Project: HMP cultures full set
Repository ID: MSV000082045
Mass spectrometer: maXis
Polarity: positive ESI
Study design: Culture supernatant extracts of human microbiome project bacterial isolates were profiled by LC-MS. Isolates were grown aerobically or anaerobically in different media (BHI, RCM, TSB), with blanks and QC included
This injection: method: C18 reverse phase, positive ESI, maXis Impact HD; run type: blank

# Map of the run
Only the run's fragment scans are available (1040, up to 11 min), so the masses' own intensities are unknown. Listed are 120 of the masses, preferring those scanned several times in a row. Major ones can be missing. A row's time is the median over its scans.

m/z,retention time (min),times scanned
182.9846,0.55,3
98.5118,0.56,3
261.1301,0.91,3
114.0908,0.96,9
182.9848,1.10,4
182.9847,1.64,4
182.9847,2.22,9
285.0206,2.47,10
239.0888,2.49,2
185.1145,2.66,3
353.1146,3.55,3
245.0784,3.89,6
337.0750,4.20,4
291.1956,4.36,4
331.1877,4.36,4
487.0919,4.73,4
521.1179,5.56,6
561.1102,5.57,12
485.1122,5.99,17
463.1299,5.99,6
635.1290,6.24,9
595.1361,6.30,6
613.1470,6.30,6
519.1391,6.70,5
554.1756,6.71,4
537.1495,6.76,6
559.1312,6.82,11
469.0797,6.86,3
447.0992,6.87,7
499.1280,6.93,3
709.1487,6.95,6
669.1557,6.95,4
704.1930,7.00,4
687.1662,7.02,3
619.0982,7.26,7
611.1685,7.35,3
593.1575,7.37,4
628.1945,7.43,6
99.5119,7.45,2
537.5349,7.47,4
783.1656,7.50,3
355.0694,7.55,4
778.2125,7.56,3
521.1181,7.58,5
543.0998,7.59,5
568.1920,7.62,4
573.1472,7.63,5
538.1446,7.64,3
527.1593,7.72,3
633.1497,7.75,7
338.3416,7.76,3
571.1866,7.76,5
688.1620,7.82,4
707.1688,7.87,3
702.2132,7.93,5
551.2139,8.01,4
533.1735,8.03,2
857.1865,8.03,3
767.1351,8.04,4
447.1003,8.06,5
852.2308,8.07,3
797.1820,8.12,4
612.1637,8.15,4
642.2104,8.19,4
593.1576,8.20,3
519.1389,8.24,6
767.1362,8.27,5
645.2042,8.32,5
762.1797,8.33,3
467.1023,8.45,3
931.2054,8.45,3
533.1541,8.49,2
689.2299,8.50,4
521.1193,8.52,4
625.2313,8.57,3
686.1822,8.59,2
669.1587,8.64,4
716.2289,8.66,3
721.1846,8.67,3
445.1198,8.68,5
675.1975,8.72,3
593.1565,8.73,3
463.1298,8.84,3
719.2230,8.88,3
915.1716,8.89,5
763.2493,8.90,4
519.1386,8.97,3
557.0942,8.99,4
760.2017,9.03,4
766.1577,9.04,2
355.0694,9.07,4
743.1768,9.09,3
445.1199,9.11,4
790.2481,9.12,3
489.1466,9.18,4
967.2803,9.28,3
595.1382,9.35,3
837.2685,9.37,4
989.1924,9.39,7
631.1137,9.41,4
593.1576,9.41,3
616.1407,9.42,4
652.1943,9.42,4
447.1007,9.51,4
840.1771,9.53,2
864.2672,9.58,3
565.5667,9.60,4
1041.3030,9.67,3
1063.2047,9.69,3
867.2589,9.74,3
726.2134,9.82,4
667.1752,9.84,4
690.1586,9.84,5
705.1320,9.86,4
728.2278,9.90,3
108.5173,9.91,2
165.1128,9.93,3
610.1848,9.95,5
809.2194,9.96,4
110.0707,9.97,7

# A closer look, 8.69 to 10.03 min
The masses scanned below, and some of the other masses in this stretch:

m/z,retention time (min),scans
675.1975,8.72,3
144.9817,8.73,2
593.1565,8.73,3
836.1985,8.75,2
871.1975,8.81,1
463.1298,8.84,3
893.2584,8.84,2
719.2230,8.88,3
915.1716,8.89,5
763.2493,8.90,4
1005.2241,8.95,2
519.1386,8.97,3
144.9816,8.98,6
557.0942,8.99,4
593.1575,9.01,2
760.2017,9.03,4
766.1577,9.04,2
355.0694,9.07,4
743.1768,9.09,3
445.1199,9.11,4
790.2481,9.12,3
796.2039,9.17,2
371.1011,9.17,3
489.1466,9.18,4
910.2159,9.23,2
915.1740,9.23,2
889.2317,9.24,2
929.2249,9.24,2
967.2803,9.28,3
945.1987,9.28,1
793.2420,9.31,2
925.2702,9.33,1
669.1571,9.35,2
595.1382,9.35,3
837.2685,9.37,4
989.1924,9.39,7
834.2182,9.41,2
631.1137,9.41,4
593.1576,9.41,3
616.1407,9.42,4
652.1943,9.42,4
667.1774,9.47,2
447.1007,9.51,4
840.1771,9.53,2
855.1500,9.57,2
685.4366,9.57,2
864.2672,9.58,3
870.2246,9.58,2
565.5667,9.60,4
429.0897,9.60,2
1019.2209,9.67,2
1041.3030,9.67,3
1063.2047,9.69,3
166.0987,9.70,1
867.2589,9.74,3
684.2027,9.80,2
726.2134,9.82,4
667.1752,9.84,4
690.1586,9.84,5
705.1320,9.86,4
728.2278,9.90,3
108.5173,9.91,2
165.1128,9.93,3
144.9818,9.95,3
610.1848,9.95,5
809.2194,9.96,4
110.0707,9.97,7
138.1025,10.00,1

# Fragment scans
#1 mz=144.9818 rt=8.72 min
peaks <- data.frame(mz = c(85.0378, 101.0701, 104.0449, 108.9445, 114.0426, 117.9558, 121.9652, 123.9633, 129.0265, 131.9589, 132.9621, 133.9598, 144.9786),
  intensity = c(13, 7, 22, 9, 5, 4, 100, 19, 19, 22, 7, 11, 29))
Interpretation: Best ion formula, uncertain: C2H7ClO3P+. This scan alone may not settle the call. Much of the strong signal is not assigned to this ion.

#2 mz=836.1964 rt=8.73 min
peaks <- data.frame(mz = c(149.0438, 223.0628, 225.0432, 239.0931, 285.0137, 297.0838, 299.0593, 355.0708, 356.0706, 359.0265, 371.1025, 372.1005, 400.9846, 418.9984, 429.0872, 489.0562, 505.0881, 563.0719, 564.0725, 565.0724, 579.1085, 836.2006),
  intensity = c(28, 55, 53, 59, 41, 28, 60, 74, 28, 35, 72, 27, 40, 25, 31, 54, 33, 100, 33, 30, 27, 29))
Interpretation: Likely siloxane background ion. Confidence 0.95.

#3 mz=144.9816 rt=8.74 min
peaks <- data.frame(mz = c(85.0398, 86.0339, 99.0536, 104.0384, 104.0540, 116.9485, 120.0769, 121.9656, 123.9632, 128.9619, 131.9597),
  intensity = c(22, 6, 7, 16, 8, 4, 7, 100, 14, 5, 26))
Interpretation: Best ion formula, uncertain: C2H7ClO3P+. This scan alone may not settle the call. Much of the strong signal is not assigned to this ion.

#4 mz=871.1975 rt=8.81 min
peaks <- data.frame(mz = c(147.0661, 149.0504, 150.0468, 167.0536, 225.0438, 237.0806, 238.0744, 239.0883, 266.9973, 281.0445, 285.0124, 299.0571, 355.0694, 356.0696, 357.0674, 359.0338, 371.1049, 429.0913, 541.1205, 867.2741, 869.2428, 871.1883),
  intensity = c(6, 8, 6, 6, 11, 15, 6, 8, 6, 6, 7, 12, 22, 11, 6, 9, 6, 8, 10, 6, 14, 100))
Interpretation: Likely siloxane background ion. This scan alone may not settle the call. Confidence 0.93.

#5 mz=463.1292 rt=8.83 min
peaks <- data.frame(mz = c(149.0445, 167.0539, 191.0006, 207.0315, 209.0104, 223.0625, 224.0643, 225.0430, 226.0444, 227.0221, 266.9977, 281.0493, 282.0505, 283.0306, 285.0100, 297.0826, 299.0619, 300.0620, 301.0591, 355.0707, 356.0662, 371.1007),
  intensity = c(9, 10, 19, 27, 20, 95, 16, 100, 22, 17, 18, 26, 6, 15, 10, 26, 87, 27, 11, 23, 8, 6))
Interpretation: No formula scored well. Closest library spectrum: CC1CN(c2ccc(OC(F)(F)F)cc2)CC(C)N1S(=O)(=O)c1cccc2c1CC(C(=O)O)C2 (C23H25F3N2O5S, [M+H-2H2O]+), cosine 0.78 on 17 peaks; too weak to name it.

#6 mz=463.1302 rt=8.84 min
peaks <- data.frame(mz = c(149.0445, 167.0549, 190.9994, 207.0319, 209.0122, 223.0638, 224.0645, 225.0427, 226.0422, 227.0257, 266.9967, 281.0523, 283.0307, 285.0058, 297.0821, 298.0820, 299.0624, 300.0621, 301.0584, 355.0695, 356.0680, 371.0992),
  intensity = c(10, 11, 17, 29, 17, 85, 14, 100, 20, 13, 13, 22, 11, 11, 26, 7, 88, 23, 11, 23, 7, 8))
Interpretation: No formula scored well. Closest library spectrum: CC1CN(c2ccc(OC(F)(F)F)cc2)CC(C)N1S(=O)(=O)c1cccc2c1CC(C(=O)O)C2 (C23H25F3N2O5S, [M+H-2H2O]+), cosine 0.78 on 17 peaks; too weak to name it.

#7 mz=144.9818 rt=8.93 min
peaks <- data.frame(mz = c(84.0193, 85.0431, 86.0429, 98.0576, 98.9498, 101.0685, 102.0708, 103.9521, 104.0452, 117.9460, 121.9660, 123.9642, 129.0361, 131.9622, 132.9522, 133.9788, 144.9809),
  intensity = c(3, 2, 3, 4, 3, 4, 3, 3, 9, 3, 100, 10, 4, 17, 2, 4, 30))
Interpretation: Best ion formula, uncertain: C5H2N2NaS+. This scan alone may not settle the call. Much of the strong signal is not assigned to this ion.

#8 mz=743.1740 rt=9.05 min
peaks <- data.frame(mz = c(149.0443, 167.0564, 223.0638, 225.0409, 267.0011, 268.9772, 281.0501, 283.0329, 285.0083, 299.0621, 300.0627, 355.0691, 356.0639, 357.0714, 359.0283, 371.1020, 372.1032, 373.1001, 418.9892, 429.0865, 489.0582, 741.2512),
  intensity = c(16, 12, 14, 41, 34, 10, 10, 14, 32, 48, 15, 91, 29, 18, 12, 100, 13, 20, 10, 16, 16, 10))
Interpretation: Likely siloxane background ion. Confidence 0.95.

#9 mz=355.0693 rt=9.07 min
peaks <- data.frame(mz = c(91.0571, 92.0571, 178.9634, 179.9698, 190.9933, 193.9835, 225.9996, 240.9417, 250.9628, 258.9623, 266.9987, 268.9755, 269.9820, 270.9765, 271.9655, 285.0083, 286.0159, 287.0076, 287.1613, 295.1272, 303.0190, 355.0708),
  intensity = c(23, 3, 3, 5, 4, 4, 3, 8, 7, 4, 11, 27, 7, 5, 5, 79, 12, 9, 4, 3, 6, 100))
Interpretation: Likely siloxane background ion. Confidence 0.95.

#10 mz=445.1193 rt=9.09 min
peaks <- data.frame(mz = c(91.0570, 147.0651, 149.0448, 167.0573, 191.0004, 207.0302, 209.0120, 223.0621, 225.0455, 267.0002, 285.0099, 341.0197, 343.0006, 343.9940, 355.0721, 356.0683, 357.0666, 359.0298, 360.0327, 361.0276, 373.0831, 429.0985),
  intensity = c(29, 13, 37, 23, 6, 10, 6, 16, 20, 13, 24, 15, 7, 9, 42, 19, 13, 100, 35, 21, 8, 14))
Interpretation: Likely siloxane background ion. This scan alone may not settle the call. Confidence 0.92.

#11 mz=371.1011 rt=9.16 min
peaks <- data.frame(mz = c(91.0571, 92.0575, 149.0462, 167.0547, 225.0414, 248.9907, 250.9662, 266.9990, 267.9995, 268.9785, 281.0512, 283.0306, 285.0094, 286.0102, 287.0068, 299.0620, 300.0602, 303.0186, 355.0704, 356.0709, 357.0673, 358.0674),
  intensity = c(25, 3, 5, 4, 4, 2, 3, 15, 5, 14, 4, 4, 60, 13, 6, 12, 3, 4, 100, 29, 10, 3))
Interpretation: Likely siloxane background ion. Confidence 0.95.

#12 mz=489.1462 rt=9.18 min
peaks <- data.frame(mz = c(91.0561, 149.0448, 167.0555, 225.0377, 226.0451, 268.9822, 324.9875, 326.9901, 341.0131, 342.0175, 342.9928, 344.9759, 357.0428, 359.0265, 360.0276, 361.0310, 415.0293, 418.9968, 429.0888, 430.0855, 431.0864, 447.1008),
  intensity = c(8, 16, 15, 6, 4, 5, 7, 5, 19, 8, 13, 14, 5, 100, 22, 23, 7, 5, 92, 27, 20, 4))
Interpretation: Likely siloxane background ion. Confidence 0.95.

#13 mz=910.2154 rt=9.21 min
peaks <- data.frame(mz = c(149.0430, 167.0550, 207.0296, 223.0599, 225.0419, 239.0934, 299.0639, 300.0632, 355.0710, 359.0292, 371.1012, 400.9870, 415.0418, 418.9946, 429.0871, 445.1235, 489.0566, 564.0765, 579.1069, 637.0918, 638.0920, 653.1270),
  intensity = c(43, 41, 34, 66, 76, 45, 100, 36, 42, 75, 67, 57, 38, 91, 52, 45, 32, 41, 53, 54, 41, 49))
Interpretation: Likely siloxane background ion. This scan alone may not settle the call. Confidence 0.93.

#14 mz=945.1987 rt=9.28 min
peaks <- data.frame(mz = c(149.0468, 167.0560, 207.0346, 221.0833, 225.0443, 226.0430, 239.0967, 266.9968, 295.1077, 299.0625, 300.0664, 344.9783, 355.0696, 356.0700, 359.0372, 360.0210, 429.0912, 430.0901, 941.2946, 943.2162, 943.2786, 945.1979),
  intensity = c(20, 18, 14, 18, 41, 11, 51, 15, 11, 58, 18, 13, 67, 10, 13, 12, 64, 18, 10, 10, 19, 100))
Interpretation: Likely siloxane background ion. This scan alone may not settle the call. Confidence 0.93.

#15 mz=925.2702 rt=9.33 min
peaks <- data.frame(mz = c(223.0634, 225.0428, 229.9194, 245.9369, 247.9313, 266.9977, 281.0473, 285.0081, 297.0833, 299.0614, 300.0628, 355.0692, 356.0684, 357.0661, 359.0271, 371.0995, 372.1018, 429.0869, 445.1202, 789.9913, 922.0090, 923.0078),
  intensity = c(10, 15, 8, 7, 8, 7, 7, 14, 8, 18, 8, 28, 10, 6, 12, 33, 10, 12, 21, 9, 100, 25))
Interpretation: Likely siloxane background ion. This scan alone may not settle the call. Confidence 0.93.

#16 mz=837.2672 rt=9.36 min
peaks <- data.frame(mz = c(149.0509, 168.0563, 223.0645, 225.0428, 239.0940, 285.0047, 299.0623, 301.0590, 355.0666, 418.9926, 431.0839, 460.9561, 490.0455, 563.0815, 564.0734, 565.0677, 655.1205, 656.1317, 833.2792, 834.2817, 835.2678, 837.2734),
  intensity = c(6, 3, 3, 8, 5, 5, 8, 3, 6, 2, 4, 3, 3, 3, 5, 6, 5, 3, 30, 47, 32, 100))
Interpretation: Likely siloxane background ion. This scan alone may not settle the call. Confidence 0.93.

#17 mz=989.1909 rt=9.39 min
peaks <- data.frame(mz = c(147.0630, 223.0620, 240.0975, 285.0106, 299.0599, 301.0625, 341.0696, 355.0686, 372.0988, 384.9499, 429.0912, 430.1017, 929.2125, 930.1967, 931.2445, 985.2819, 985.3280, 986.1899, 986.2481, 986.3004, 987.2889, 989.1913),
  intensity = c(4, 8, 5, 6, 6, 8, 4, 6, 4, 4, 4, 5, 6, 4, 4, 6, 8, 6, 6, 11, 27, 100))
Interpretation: No formula scored well. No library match.

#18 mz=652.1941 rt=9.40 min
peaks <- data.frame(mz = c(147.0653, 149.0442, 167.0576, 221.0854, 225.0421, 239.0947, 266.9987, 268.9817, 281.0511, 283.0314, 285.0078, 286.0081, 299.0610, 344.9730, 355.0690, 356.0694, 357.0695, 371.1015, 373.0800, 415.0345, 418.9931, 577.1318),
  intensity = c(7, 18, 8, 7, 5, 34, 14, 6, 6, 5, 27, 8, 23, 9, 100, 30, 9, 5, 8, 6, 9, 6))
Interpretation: Likely siloxane background ion. Confidence 0.95.

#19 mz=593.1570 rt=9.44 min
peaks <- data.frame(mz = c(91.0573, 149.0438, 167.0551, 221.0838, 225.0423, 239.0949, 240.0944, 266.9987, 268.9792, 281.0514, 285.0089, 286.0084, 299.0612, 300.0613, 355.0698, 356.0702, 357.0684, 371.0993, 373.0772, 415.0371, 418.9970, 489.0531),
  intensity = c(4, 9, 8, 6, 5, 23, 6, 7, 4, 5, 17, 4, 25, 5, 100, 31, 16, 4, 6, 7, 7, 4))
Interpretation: Likely siloxane background ion. Confidence 0.95.

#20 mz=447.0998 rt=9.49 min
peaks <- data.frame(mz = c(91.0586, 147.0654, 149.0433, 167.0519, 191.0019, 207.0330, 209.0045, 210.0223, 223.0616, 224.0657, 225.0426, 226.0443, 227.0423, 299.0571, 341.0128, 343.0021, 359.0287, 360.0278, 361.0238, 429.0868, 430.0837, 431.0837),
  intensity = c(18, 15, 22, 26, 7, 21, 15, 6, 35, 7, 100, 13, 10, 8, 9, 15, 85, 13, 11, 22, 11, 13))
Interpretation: Likely siloxane background ion. Confidence 0.95.

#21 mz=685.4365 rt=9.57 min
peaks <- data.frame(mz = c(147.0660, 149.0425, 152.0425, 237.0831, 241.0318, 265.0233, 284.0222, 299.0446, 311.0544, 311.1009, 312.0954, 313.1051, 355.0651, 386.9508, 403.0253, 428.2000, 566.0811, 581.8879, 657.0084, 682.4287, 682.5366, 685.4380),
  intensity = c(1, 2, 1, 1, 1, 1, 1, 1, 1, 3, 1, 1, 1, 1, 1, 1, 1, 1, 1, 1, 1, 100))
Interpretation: Best ion formula, uncertain: C42H63NaO4P+. This scan alone may not settle the call.

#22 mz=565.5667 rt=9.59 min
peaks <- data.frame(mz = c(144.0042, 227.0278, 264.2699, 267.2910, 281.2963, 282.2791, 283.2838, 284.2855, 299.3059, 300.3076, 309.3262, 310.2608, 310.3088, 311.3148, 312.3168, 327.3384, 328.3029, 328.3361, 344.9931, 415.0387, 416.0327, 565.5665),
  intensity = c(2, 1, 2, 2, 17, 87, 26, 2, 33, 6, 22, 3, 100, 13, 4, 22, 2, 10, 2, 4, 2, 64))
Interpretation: Likely N-[2-(hexadecanoylamino)ethyl]octadecanamide, CCCCCCCCCCCCCCCCCC(=O)NCCNC(=O)CCCCCCCCCCCCCCC or a close isomer (C36H72N2O2, [M+H]+). Confidence 0.72.
Fragment ions:
  281.2963 = C18H37N2+
  282.2791 = C18H36NO+
  299.3059 = C18H39N2O+
  309.3262 = C20H41N2+
  310.3088 = C20H40NO+
  327.3384 = C20H43N2O+
  565.5665 = C36H73N2O2+ (precursor)

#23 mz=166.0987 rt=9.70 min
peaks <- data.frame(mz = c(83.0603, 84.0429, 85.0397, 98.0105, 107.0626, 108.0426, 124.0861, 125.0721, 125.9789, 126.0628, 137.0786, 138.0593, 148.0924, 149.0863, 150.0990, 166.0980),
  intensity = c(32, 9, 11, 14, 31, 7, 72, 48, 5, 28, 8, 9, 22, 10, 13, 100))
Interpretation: Best ion formula, uncertain: C8H12N3O+. This scan alone may not settle the call.

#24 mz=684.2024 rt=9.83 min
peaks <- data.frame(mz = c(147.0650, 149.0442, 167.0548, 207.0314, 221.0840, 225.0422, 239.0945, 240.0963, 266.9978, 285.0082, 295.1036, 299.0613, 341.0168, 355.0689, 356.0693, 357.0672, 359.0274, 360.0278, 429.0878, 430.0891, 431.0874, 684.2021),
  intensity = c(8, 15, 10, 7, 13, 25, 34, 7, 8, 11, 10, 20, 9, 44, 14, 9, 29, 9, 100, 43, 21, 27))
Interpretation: Likely siloxane background ion. This scan alone may not settle the call. Confidence 0.93.

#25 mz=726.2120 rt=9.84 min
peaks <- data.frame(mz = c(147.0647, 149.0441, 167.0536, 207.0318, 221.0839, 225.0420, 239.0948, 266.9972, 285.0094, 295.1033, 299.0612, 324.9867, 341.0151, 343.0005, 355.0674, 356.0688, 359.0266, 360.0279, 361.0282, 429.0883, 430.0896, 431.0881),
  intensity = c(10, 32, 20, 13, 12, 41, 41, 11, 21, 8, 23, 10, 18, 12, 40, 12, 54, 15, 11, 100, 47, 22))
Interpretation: Likely siloxane background ion. Confidence 0.95.

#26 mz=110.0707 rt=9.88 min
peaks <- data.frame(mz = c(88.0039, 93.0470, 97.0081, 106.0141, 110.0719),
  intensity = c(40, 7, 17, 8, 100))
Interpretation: Ion C5H8N3+, likely [M+H]+ of C5H7N3; structure open.

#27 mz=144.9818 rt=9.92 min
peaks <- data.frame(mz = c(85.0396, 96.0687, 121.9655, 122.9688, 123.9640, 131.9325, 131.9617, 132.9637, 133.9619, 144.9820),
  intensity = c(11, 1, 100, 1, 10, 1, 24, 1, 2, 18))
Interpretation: Likely inorganic or metal-containing ion. Confidence 0.80.

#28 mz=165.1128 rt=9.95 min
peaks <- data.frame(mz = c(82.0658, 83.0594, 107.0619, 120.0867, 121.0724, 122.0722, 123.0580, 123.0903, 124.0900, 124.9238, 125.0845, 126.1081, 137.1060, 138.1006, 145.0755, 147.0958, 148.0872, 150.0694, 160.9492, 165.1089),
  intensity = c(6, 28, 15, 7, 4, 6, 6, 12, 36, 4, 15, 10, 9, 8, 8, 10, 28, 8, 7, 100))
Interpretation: The ion at 83.0594 would be the monomer if this is a proton-bound dimer. Mass differences fit HCN to 138.1006. Small ions: 82.0658 C5H8N+. No formula scored well. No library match.

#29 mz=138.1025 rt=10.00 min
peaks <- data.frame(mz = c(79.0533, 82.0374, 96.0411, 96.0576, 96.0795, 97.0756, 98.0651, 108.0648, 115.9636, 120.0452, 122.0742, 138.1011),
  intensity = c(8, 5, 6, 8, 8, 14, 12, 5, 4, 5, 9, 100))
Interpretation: The ion is C7H12N3+.

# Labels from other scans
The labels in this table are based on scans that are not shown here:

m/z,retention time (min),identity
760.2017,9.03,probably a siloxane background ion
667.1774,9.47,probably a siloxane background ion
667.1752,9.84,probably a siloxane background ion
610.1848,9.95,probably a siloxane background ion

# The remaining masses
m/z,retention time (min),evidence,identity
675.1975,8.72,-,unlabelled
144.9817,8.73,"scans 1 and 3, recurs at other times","tentatively C2H7ClO3P+ (the spectrum may be mixed) (perhaps background, or a peak's tail)"
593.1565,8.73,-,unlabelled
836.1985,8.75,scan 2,probably a siloxane background ion
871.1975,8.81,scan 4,probably a siloxane background ion
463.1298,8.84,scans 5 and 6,unlabelled
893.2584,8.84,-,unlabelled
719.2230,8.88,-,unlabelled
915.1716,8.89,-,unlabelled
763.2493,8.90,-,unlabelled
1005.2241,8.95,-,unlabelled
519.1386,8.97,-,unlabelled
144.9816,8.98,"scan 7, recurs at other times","tentatively C5H2N2NaS+ (the spectrum may be mixed) (perhaps background, or a peak's tail)"
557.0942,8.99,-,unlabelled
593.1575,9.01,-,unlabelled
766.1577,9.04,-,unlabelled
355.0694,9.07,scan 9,probably a siloxane background ion
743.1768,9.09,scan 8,probably a siloxane background ion
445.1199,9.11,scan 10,probably a siloxane background ion
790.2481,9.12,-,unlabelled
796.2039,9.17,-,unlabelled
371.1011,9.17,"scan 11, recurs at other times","probably a siloxane background ion (perhaps background, or a peak's tail)"
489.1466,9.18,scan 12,probably a siloxane background ion
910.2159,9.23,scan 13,probably a siloxane background ion
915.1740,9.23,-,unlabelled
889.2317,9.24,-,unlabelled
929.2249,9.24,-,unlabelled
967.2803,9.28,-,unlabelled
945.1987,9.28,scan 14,probably a siloxane background ion
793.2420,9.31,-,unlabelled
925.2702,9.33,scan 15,probably a siloxane background ion
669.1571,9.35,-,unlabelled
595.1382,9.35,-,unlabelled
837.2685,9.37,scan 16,probably a siloxane background ion
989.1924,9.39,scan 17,unlabelled
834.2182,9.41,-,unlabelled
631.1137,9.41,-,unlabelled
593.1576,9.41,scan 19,probably a siloxane background ion
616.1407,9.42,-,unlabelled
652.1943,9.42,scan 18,probably a siloxane background ion
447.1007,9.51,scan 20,probably a siloxane background ion
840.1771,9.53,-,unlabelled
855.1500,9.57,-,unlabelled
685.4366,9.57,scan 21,tentatively C42H63NaO4P+
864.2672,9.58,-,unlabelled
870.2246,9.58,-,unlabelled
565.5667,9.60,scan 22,"likely N-[2-(hexadecanoylamino)ethyl]octadecanamide or an isomer, C36H72N2O2 [M+H]+, usually a lab contaminant"
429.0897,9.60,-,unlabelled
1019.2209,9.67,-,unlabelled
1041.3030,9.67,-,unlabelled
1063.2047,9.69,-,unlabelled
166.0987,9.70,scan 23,tentatively C8H12N3O+
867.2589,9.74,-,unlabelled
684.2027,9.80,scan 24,probably a siloxane background ion
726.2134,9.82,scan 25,probably a siloxane background ion
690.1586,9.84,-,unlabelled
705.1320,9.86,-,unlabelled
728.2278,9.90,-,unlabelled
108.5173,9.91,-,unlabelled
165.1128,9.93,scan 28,unlabelled
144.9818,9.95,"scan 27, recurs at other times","probably an inorganic or metal-containing ion (perhaps background, or a peak's tail)"
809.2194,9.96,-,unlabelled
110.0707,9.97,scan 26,probably C5H7N3 [M+H]+
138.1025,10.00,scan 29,probably C7H12N3+